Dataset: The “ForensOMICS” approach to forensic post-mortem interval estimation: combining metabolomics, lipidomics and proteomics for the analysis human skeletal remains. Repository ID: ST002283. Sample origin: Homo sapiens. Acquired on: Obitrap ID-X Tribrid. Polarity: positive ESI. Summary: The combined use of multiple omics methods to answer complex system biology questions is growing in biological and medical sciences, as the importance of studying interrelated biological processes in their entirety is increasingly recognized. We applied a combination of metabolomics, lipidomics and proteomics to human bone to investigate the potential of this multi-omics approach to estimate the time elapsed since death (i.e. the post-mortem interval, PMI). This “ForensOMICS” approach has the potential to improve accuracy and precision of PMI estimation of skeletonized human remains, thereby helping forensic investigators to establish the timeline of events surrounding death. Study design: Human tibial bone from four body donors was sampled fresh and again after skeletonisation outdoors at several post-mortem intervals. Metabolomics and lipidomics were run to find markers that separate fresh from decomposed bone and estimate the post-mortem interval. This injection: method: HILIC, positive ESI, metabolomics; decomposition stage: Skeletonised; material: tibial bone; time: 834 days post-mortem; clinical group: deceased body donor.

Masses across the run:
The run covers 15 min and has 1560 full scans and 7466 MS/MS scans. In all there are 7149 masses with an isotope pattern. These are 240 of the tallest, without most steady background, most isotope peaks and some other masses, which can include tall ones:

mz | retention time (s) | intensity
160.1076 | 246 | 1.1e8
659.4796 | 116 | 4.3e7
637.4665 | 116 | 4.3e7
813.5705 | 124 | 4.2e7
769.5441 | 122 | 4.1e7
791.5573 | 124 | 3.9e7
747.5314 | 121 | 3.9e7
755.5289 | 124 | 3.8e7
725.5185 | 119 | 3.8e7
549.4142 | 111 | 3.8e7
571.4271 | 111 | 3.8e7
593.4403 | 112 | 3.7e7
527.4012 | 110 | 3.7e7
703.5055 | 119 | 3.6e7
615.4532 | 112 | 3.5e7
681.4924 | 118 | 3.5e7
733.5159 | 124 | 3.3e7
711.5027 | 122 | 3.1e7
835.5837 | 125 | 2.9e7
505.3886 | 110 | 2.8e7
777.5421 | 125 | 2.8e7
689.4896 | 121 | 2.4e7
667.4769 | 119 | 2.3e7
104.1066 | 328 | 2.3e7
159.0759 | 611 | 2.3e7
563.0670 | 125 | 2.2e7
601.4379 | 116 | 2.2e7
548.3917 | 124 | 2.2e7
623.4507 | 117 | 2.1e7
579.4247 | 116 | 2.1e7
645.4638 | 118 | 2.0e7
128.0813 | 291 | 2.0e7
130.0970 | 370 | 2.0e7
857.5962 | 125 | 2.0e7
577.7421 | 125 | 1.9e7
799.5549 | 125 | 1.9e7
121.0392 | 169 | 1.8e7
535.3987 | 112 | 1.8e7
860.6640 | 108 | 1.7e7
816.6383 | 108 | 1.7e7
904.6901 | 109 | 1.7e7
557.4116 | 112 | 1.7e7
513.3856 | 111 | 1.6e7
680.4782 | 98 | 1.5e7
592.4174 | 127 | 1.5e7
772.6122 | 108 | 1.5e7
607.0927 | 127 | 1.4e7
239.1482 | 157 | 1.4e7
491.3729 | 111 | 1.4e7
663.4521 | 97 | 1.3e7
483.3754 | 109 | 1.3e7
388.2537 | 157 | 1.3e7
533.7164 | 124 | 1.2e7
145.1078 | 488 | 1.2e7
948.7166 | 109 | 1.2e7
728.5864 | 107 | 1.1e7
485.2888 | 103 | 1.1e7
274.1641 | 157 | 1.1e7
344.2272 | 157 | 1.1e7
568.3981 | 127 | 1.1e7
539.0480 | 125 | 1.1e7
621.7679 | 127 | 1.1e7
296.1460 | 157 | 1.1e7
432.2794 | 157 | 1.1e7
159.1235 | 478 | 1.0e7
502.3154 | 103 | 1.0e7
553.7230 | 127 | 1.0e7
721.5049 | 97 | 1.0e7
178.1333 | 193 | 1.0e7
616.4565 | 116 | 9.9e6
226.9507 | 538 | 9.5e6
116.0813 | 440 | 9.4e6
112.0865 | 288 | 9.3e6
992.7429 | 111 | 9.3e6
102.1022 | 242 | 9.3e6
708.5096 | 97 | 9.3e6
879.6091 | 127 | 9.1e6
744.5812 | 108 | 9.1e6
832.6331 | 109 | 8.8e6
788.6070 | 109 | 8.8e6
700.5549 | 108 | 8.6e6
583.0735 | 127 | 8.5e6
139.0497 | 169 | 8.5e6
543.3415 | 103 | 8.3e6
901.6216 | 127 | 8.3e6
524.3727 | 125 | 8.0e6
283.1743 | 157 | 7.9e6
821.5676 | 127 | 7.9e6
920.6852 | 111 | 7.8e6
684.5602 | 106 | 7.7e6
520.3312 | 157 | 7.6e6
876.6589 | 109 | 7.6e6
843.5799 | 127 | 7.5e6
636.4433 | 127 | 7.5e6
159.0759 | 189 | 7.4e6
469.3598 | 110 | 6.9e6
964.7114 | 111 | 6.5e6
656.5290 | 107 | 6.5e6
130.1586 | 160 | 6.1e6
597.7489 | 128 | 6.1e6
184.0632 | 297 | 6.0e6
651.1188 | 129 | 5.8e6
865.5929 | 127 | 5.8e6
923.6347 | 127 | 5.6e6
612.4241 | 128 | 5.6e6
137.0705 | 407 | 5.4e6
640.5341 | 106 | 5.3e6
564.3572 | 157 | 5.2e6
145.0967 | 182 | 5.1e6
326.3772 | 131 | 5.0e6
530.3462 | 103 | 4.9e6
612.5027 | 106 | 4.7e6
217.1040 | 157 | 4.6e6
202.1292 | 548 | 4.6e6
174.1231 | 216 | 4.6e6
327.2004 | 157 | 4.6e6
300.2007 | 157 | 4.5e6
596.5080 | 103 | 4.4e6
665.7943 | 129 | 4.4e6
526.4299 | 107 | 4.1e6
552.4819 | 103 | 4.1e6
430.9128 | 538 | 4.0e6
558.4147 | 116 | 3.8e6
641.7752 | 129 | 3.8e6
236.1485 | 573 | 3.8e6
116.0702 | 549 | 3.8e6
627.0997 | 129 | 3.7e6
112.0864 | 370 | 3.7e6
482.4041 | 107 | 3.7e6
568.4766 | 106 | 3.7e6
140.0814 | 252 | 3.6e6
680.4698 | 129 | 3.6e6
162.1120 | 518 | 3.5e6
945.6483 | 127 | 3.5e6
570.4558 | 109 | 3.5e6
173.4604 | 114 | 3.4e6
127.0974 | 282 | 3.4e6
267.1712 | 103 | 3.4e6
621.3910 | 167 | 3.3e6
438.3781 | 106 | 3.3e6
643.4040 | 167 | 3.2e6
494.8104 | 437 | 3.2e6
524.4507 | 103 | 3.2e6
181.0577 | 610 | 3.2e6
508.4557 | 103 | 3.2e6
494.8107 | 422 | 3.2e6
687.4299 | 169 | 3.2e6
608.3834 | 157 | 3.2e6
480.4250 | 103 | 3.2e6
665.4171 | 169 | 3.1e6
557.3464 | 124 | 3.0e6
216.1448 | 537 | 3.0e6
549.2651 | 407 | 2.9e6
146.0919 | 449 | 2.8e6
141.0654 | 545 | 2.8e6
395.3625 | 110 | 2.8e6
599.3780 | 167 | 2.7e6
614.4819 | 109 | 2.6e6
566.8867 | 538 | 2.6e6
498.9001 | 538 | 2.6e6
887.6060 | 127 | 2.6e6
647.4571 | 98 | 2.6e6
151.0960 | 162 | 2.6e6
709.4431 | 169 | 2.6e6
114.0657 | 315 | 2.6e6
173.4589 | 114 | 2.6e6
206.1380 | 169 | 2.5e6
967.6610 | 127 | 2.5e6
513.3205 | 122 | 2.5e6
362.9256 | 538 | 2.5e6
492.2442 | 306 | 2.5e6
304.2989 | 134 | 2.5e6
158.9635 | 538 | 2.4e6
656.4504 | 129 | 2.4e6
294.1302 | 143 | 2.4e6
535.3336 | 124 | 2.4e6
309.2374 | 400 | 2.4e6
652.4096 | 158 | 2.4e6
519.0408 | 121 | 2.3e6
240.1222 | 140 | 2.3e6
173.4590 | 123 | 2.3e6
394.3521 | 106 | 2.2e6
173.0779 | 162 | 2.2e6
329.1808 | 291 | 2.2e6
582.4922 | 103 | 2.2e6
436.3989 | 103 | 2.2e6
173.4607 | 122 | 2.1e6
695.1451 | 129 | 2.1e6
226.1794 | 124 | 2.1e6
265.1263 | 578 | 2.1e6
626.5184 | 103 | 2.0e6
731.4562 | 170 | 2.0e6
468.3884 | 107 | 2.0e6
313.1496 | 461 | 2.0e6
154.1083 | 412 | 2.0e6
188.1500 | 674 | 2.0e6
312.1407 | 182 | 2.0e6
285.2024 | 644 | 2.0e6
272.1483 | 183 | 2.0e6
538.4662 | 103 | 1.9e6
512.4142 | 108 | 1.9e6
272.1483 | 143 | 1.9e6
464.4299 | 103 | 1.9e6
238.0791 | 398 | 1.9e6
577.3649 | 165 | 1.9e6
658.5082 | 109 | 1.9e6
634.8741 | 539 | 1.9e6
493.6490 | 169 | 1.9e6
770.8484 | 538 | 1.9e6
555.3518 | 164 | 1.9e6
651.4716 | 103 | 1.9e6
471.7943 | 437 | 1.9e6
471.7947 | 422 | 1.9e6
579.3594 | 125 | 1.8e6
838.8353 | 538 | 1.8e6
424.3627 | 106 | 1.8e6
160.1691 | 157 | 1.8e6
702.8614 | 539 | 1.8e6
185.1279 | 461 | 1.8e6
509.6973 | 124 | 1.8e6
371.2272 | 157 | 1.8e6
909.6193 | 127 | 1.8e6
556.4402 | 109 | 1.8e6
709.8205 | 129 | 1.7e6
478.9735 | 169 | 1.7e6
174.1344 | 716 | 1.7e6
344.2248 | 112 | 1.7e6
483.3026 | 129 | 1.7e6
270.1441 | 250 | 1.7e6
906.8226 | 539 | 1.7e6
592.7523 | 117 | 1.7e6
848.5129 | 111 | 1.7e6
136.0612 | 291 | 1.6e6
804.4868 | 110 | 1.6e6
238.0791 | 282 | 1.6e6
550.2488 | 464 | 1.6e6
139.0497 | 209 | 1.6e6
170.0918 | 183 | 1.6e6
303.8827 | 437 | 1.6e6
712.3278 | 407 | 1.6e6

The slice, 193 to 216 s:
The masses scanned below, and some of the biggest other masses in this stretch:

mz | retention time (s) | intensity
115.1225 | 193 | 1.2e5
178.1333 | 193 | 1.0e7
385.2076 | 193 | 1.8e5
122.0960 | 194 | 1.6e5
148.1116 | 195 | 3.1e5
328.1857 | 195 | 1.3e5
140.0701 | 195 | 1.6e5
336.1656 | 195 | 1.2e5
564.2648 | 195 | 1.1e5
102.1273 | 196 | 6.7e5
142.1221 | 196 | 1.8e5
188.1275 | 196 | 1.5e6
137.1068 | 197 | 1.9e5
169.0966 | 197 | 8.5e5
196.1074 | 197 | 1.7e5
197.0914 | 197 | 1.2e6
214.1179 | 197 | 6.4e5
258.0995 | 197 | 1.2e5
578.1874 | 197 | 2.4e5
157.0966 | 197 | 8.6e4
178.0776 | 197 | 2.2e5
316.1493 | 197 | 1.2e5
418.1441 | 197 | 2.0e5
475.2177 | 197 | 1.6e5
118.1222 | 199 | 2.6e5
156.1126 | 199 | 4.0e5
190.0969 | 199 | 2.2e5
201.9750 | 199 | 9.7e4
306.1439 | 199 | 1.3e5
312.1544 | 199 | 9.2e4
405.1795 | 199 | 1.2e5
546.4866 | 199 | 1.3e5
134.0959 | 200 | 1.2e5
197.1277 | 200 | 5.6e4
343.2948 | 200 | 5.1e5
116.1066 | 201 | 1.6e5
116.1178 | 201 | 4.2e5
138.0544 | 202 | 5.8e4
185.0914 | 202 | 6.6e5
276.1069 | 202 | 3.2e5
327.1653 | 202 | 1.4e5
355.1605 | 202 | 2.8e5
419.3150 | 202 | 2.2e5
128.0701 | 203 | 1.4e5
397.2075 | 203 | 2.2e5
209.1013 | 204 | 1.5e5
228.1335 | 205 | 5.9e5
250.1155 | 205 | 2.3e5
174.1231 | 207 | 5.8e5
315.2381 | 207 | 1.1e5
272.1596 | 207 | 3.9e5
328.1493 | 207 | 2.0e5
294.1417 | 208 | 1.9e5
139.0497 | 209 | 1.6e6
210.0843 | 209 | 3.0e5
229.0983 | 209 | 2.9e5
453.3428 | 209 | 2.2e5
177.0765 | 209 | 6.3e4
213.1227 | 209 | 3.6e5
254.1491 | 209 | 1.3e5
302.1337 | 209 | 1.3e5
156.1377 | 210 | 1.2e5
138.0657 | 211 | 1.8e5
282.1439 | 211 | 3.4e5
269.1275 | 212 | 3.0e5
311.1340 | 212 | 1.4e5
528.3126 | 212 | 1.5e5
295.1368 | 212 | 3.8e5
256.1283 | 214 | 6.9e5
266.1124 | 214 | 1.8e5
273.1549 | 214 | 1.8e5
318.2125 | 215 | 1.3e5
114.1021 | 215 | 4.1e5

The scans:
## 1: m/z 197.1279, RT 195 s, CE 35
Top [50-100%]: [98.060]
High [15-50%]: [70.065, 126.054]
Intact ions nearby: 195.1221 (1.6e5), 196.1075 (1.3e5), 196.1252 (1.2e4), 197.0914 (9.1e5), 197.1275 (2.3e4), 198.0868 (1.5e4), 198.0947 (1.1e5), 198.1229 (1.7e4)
Ion formula C10H17N2O2+; adduct and structure open. Confidence 0.99. Likely class: Carboxylic acids and derivatives.
Chance of each structure for C10H16N2O2 [M+H]+:
14% 2-(pyrrolidine-1-carbonyl)pyrrolidine-1-carbaldehyde, O=CN1CCCC1C(=O)N1CCCC1
3% 1-(2-oxo-2-pyrrolidin-1-ylethyl)pyrrolidin-2-one, O=C(CN1CCCC1=O)N1CCCC1
83% something else
Peak formulas, by exact mass:
70.065 C4H8N+
98.060 C5H8NO+
126.054 C6H8NO2+

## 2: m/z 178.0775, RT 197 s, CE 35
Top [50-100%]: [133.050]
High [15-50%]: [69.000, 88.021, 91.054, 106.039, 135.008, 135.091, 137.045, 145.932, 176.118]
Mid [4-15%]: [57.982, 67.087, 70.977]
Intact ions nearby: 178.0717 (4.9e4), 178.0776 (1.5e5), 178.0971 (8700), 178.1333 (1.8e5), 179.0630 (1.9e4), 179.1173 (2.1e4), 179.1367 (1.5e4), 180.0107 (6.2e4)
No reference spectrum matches. No confident formula. The spectrum may be mixed.

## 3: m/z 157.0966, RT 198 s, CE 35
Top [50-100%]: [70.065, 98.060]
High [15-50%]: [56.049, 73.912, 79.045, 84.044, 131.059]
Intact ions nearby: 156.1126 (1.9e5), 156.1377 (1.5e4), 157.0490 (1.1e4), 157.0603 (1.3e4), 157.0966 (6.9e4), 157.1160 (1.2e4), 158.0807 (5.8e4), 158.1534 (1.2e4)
Ion formula C7H13N2O2+; adduct and structure open. Confidence 0.99.
Peak formulas, by exact mass:
56.049 C3H6N+
70.065 C4H8N+
84.044 C4H6NO+
98.060 C5H8NO+

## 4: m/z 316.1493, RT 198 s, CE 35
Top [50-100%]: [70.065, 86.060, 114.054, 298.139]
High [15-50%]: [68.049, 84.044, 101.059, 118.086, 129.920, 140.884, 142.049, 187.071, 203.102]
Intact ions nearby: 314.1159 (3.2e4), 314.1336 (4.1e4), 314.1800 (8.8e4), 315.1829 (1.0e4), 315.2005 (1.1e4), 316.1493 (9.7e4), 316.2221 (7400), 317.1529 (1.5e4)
Ion C13H22N3O6+, likely [M+H]+ of C13H21N3O6; structure open. Confidence 0.96.
Peak formulas, by exact mass:
68.049 C4H6N+
70.065 C4H8N+
84.044 C4H6NO+
86.060 C4H8NO+
101.059 C5H9O2+
114.054 C5H8NO2+
118.086 C5H12NO2+
142.049 C6H8NO3+
187.071 C7H11N2O4+
203.102 C8H15N2O4+
298.139 C13H20N3O5+

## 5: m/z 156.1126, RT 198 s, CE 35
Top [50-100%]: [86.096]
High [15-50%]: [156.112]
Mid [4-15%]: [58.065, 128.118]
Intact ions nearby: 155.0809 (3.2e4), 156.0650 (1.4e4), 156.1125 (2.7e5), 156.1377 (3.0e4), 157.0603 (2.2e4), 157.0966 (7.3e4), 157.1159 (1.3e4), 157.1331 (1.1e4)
Ion C7H14N3O+, likely [M+H]+ of C7H13N3O; structure open. Confidence 0.98.
Peak formulas, by exact mass:
58.065 C3H8N+
86.096 C5H12N+
128.118 C6H14N3+
156.112 C7H14N3O+ (precursor)

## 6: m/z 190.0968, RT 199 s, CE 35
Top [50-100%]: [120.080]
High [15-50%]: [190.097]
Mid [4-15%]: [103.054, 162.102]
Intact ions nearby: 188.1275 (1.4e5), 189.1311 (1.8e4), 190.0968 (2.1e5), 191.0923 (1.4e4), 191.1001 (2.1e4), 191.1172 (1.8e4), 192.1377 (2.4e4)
Ion C10H12N3O+, likely [M+H]+ of C10H11N3O; structure open. Confidence 0.98.
Chance of each structure for C10H11N3O [M+H]+:
13% 2-amino-4-benzyl-1,4-dihydroimidazol-5-one, NC1=NC(Cc2ccccc2)C(=O)N1
87% something else
Peak formulas, by exact mass:
103.054 C8H7+
120.080 C8H10N+
162.102 C9H12N3+
190.097 C10H12N3O+ (precursor)

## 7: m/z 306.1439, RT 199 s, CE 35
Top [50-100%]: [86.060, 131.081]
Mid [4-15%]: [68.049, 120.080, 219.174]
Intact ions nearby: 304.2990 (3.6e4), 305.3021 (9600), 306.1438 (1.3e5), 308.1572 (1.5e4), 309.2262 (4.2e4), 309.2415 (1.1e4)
Ion formula C15H20N3O4+; adduct and structure open. Confidence 0.99.
Peak formulas, by exact mass:
68.049 C4H6N+
86.060 C4H8NO+
120.080 C8H10N+
131.081 C5H11N2O2+

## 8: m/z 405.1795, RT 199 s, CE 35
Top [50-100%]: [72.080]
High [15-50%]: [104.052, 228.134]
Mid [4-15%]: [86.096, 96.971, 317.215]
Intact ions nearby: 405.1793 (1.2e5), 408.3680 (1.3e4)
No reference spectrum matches. No confident formula.

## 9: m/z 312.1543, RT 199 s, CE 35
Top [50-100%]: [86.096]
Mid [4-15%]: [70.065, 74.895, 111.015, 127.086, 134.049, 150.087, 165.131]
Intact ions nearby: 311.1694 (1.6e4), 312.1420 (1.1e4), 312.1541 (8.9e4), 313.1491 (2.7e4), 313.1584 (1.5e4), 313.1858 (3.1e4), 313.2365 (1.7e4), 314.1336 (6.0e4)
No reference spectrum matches. Candidate ion formulas, none certain: C14H22N3O5+, score 0.83. If right, neutral C14H21N3O5, [M+H]+. Under C14H22N3O5+: fragments: 150.087 C4H12N3O3+, 127.086 C6H11N2O+, 86.096 C5H12N+, 70.065 C4H8N+.

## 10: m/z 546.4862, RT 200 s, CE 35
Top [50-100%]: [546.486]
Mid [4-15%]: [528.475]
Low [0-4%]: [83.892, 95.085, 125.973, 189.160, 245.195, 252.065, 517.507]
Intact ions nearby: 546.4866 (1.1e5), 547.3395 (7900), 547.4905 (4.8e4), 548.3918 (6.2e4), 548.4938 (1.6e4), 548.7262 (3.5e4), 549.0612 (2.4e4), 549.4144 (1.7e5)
Ion formula probably C35H64NO3+. Confidence 0.84.
Peak formulas, by exact mass:
95.085 C7H11+
528.475 C35H62NO2+
546.486 C35H64NO3+ (precursor)

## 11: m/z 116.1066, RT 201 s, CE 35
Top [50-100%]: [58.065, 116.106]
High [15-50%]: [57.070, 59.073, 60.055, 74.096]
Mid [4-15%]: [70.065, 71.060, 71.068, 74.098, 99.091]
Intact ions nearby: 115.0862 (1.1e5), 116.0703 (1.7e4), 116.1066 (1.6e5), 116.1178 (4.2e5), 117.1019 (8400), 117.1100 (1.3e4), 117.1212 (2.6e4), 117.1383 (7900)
Ion C6H14NO+, likely [M]+ of C6H14NO; structure open. Confidence 0.80. The spectrum may be mixed.
Chance of each structure for C6H14NO [M]+:
50% Acetonyltrimethylammonium, CC(=O)C[N+](C)(C)C
50% something else
Peak formulas, by exact mass:
57.070 C4H9+
58.065 C3H8N+
70.065 C4H8N+
74.096 C4H12N+
116.106 C6H14NO+ (precursor)

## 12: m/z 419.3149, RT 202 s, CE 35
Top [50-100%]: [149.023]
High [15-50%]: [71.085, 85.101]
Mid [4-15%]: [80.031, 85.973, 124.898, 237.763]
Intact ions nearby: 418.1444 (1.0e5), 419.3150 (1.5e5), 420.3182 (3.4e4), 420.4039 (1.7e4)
Ion C26H43O4+, likely [M+H]+ of C26H42O4; structure open. Confidence 0.96.
Peak formulas, by exact mass:
71.085 C5H11+
85.101 C6H13+
149.023 C8H5O3+

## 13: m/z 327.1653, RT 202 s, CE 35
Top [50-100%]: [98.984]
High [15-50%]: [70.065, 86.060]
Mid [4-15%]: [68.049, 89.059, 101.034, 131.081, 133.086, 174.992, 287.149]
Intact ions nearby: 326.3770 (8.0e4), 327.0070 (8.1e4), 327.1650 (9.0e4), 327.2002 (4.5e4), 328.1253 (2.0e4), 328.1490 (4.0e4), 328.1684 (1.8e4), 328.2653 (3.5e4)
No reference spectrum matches. No confident formula. The spectrum may be mixed.

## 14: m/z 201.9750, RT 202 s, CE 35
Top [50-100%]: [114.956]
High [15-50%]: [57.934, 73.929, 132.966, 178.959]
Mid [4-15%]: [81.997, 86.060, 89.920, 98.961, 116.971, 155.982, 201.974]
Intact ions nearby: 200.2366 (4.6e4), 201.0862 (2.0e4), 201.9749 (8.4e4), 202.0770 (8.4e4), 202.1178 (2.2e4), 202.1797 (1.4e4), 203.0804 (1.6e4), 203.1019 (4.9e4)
Reads as inorganic or metal-containing ion. Confidence 0.80. The spectrum may be mixed.

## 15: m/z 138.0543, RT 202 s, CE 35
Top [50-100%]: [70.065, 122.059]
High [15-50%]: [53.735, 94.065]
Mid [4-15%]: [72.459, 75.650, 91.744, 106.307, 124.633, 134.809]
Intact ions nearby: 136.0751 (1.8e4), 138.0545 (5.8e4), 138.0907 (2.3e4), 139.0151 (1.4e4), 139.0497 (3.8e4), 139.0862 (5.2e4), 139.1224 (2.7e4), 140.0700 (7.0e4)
Ion formula C7H8NO2+; adduct and structure open.

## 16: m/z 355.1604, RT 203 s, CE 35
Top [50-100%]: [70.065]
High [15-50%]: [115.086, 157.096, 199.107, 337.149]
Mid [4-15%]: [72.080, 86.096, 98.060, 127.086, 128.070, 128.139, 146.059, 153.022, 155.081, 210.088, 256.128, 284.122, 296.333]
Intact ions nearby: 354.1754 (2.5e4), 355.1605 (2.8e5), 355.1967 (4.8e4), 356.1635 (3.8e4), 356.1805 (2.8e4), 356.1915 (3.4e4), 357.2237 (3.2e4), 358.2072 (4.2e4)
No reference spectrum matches. Candidate ion formulas, none certain: C15H23N4O6+, score 0.83. If right, neutral C15H22N4O6, [M+H]+. Under C15H23N4O6+: assigned product ions: 337.149 C15H21N4O5+, 284.122 C12H18N3O5+, 256.128 C11H18N3O4+, 199.107 C9H15N2O3+, 157.096 C7H13N2O2+, 155.081 C7H11N2O2+, 146.059 C9H8NO+, 128.070 C6H10NO2+, 127.086 C6H11N2O+, 115.086 C5H11N2O+, 98.060 C5H8NO+, 86.096 C5H12N+, 72.080 C4H10N+, 70.065 C4H8N+. Losses from the precursor: H2O to 337.149.

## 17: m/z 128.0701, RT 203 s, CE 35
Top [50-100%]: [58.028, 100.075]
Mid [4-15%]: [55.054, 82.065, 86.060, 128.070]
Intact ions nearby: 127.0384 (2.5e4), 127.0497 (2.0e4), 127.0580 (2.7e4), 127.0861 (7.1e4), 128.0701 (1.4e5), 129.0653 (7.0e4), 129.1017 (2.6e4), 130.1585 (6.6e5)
Ion formula C6H10NO2+; adduct and structure open. Confidence 0.99.
Peak formulas, by exact mass:
55.054 C4H7+
58.028 C2H4NO+
82.065 C5H8N+
86.060 C4H8NO+
100.075 C5H10NO+
128.070 C6H10NO2+ (precursor)

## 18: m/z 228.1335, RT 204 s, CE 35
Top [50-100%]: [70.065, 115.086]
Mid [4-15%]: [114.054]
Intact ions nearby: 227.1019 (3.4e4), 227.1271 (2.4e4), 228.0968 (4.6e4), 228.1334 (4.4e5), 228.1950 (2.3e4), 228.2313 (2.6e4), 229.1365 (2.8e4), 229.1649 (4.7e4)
[M+H]+ of C10H17N3O3; a weak lead is 1-[2-(propanoylamino)acetyl]pyrrolidine-2-carboxamide, CCC(=O)NCC(=O)N1CCCC1C(N)=O or something close to it. Confidence 0.51.
Peak formulas, by exact mass:
70.065 C4H8N+
114.054 C5H8NO2+
115.086 C5H11N2O+

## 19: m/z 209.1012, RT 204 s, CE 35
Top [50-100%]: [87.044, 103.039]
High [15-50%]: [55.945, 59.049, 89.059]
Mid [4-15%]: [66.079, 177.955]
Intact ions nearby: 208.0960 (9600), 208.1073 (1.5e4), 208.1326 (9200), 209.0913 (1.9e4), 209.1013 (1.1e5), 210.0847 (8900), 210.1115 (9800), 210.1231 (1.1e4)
Ion formula C8H17O6+; adduct and structure open. Confidence 0.99.
Peak formulas, by exact mass:
59.049 C3H7O+
87.044 C4H7O2+
89.059 C4H9O2+
103.039 C4H7O3+

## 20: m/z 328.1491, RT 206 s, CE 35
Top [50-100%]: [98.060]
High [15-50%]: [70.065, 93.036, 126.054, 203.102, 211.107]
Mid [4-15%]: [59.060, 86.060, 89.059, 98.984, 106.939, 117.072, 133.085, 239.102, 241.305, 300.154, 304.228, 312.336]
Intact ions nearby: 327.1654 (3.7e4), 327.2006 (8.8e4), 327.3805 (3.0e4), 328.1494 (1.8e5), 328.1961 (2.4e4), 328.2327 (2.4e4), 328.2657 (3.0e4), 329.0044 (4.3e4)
Ion C14H22N3O6+, likely [M+H]+ of C14H21N3O6; structure open. Confidence 0.96.
Chance of each structure for C14H21N3O6 [M+H]+:
22% CC(NC(=O)C1CC(O)CN1C(=O)C1CCCN1C=O)C(=O)O (in silico)
78% something else
Peak formulas, by exact mass:
59.060 C2H7N2+
70.065 C4H8N+
86.060 C4H8NO+
89.059 C4H9O2+
98.060 C5H8NO+
126.054 C6H8NO2+
133.085 C6H13O3+
203.102 C8H15N2O4+
211.107 C10H15N2O3+
239.102 C11H15N2O4+
300.154 C13H22N3O5+

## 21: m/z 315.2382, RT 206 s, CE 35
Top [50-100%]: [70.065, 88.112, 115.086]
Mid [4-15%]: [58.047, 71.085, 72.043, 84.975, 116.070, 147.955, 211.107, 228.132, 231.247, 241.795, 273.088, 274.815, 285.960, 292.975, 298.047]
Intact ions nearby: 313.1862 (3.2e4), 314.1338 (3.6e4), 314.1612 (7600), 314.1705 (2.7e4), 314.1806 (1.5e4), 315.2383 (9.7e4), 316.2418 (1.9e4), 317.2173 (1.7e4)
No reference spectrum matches. Candidate ion formulas, none certain: C15H31N4O3+, score 0.63. If right, neutral C15H30N4O3, [M+H]+. Under C15H31N4O3+: peaks explained: 228.132 C10H18N3O3+, 116.070 C5H10NO2+, 115.086 C5H11N2O+, 88.112 C5H14N+, 72.043 C3H6NO+, 71.085 C5H11+, 70.065 C4H8N+.

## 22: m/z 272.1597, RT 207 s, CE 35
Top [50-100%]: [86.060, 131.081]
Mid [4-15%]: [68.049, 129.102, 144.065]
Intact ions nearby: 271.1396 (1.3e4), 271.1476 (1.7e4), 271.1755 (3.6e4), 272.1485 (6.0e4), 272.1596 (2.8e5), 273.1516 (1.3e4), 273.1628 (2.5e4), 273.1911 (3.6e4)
Ion C12H22N3O4+, likely [M+H]+ of C12H21N3O4; structure open. Confidence 0.98. Likely class: Carboxylic acids and derivatives.
Peak formulas, by exact mass:
68.049 C4H6N+
86.060 C4H8NO+
129.102 C6H13N2O+
131.081 C5H11N2O2+
144.065 C6H10NO3+

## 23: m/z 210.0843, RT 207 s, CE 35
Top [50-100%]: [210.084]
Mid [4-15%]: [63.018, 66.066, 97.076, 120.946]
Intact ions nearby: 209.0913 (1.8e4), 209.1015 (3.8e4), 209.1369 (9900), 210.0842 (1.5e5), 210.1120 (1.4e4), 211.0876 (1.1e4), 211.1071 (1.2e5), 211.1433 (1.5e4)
Ion formula C7H13N3NaO3+; adduct and structure open. This ion alone may not settle the call. Confidence 0.91.
Peak formulas, by exact mass:
97.076 C5H9N2+
210.084 C7H13N3NaO3+ (precursor)

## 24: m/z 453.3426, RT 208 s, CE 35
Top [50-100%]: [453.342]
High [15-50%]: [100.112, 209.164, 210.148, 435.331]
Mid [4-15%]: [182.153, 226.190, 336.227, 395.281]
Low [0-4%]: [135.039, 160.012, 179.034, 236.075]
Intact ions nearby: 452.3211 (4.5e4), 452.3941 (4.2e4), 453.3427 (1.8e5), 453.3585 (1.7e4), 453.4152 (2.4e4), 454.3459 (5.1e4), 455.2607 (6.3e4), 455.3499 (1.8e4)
Ion formula C24H45N4O4+; adduct and structure open. Confidence 1.00.
Peak formulas, by exact mass:
100.112 C6H14N+
135.039 C3H7N2O4+
182.153 C11H20NO+
209.164 C12H21N2O+
210.148 C12H20NO2+
226.190 C12H24N3O+
336.227 C18H30N3O3+
435.331 C24H43N4O3+
453.342 C24H45N4O4+ (precursor)

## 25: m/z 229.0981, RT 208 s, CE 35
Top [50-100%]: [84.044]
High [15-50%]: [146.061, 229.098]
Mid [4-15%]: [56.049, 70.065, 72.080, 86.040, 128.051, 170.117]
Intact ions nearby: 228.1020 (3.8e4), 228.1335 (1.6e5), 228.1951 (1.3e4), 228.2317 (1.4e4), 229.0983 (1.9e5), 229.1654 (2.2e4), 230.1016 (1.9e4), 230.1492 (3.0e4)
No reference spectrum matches. No confident formula.

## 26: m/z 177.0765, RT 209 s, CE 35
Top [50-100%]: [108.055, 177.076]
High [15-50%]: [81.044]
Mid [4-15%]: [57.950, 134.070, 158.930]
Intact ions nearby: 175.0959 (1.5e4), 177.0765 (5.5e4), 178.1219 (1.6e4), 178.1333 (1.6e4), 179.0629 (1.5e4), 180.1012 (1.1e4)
Ion formula C8H9N4O+; adduct and structure open. Confidence 0.99.
Peak formulas, by exact mass:
81.044 C4H5N2+
108.055 C5H6N3+
134.070 C7H8N3+
177.076 C8H9N4O+ (precursor)

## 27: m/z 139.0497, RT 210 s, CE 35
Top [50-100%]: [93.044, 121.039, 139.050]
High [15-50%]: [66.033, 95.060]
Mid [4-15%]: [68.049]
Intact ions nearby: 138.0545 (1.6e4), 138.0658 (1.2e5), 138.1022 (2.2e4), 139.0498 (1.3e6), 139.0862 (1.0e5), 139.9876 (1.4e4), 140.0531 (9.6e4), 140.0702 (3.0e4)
Putatively Urocanic acid (C6H6N2O2, [M+H]+): O=C(O)C=Cc1cnc[nH]1.
Peak formulas, by exact mass:
66.033 C4H4N+
68.049 C4H6N+
93.044 C5H5N2+
95.060 C5H7N2+
121.039 C6H5N2O+
139.050 C6H7N2O2+ (precursor)

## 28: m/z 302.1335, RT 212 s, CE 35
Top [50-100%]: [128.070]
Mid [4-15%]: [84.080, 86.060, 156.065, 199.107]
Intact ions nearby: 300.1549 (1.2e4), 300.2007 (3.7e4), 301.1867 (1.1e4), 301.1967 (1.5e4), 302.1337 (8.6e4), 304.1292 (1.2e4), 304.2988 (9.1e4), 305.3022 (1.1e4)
Ion C12H20N3O6+, likely [M+H]+ of C12H19N3O6; structure open. Confidence 0.98.
Chance of each structure for C12H19N3O6 [M+H]+:
21% COC(=O)N1CCCC1C(=O)NC(C)C(=O)NCC(=O)O (in silico)
79% something else
Peak formulas, by exact mass:
84.080 C5H10N+
86.060 C4H8NO+
128.070 C6H10NO2+
156.065 C7H10NO3+
199.107 C9H15N2O3+

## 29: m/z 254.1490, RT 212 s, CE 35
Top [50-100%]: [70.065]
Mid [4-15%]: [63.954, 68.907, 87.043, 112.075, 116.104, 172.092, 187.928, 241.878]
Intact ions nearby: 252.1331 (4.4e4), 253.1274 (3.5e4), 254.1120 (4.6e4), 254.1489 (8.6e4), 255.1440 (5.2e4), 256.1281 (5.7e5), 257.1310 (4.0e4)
Ion formula probably C12H20N3O3+. Confidence 0.68.
Chance of each structure for C12H19N3O3 [M+H]+:
14% CC(=O)N1CCCC1C(=O)N1CCCC1C(N)=O
86% something else
Peak formulas, by exact mass:
70.065 C4H8N+
87.043 C4H7O2+
112.075 C6H10NO+

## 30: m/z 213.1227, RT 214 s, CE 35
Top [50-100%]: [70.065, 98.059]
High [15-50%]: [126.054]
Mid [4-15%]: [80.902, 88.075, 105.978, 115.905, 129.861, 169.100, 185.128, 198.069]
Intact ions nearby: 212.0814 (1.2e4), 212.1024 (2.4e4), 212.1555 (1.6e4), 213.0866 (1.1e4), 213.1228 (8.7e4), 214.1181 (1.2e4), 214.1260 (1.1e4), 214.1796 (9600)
Ion C10H17N2O3+, likely [M+H]+ of C10H16N2O3; structure open. Confidence 0.96.
Chance of each structure for C10H16N2O3 [M+H]+:
31% 2-(morpholine-4-carbonyl)pyrrolidine-1-carbaldehyde, O=CN1CCCC1C(=O)N1CCOCC1
69% something else
Peak formulas, by exact mass:
70.065 C4H8N+
88.075 C4H10NO+
98.059 C5H8NO+
126.054 C6H8NO2+
185.128 C9H17N2O2+

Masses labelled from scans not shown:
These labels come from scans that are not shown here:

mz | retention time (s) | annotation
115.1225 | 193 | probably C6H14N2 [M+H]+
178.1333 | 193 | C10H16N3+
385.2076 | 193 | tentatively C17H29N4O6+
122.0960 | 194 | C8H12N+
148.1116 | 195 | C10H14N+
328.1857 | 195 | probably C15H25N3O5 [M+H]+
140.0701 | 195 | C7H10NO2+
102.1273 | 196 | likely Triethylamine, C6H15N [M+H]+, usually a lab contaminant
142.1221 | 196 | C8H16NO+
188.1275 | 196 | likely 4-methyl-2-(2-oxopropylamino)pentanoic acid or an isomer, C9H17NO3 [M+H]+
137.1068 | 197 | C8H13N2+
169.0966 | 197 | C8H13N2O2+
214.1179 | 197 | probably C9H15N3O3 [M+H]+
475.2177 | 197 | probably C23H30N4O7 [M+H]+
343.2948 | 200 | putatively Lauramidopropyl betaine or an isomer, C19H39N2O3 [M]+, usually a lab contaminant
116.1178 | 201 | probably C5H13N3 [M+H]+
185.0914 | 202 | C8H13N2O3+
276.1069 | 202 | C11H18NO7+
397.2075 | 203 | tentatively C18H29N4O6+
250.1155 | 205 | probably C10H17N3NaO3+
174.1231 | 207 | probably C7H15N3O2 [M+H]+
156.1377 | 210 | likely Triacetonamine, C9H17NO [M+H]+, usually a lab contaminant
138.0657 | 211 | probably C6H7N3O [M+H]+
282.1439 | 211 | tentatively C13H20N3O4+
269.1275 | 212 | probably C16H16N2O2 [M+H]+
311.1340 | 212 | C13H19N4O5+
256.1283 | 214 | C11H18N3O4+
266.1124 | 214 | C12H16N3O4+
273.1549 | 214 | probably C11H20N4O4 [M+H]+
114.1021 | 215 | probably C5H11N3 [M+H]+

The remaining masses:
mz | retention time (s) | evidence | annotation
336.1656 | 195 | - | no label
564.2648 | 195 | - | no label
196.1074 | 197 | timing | probably [M+H-H2O]+ of the molecule that gives 214.1179 (C9H15N3O3)
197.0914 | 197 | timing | probably [M+H-NH3]+ of the molecule that gives 214.1179 (C9H15N3O3)
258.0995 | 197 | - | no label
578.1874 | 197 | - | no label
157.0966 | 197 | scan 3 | C7H13N2O2+
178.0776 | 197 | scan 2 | no label
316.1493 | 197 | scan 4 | probably C13H21N3O6 [M+H]+
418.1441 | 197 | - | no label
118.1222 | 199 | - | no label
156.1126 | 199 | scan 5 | probably C7H13N3O [M+H]+
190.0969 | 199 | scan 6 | probably C10H11N3O [M+H]+
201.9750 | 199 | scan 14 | probably an inorganic or metal-containing ion
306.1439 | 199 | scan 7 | C15H20N3O4+
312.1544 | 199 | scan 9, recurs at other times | no label (perhaps background, or a peak's tail)
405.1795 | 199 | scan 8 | no label
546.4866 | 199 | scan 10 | tentatively C35H64NO3+
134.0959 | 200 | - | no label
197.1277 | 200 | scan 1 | C10H17N2O2+
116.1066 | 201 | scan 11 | probably C6H14NO [M]+ (the spectrum may be mixed)
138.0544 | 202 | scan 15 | probably C7H8NO2+
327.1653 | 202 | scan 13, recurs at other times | no label (perhaps background, or a peak's tail)
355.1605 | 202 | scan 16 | no label
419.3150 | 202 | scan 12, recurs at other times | probably C26H42O4 [M+H]+ (perhaps background, or a peak's tail)
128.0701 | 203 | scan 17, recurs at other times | C6H10NO2+ (perhaps background, or a peak's tail)
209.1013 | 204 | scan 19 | C8H17O6+
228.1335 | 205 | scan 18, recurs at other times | tentatively 1-[2-(propanoylamino)acetyl]pyrrolidine-2-carboxamide or an isomer, C10H17N3O3 [M+H]+ (perhaps background, or a peak's tail)
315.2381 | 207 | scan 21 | no label
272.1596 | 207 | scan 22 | probably C12H21N3O4 [M+H]+
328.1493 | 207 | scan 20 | probably C14H21N3O6 [M+H]+
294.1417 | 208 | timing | probably [M+Na]+ of the molecule that gives 272.1596 (C12H21N3O4)
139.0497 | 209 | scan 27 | putatively Urocanic acid, C6H6N2O2 [M+H]+
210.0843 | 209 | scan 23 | probably C7H13N3NaO3+
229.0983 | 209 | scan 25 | no label
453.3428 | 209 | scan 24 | C24H45N4O4+
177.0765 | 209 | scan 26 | C8H9N4O+
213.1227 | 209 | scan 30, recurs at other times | probably C10H16N2O3 [M+H]+ (perhaps background, or a peak's tail)
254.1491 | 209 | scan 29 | tentatively C12H20N3O3+
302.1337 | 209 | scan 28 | probably C12H19N3O6 [M+H]+
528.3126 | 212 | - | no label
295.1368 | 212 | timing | probably [M+Na]+ of the molecule that gives 273.1549 (C11H20N4O4)
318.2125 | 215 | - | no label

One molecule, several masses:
- At 197 s, 3 masses probably come from one molecule, C9H15N3O3: 214.1179 [M+H]+, 196.1074 [M+H-H2O]+ and 197.0914 [M+H-NH3]+.
- At 207 s, 2 masses probably come from one molecule, C12H21N3O4: 272.1596 [M+H]+ and 294.1417 [M+Na]+.
- At 214 s, 2 masses probably come from one molecule, C11H20N4O4: 273.1549 [M+H]+ and 295.1368 [M+Na]+.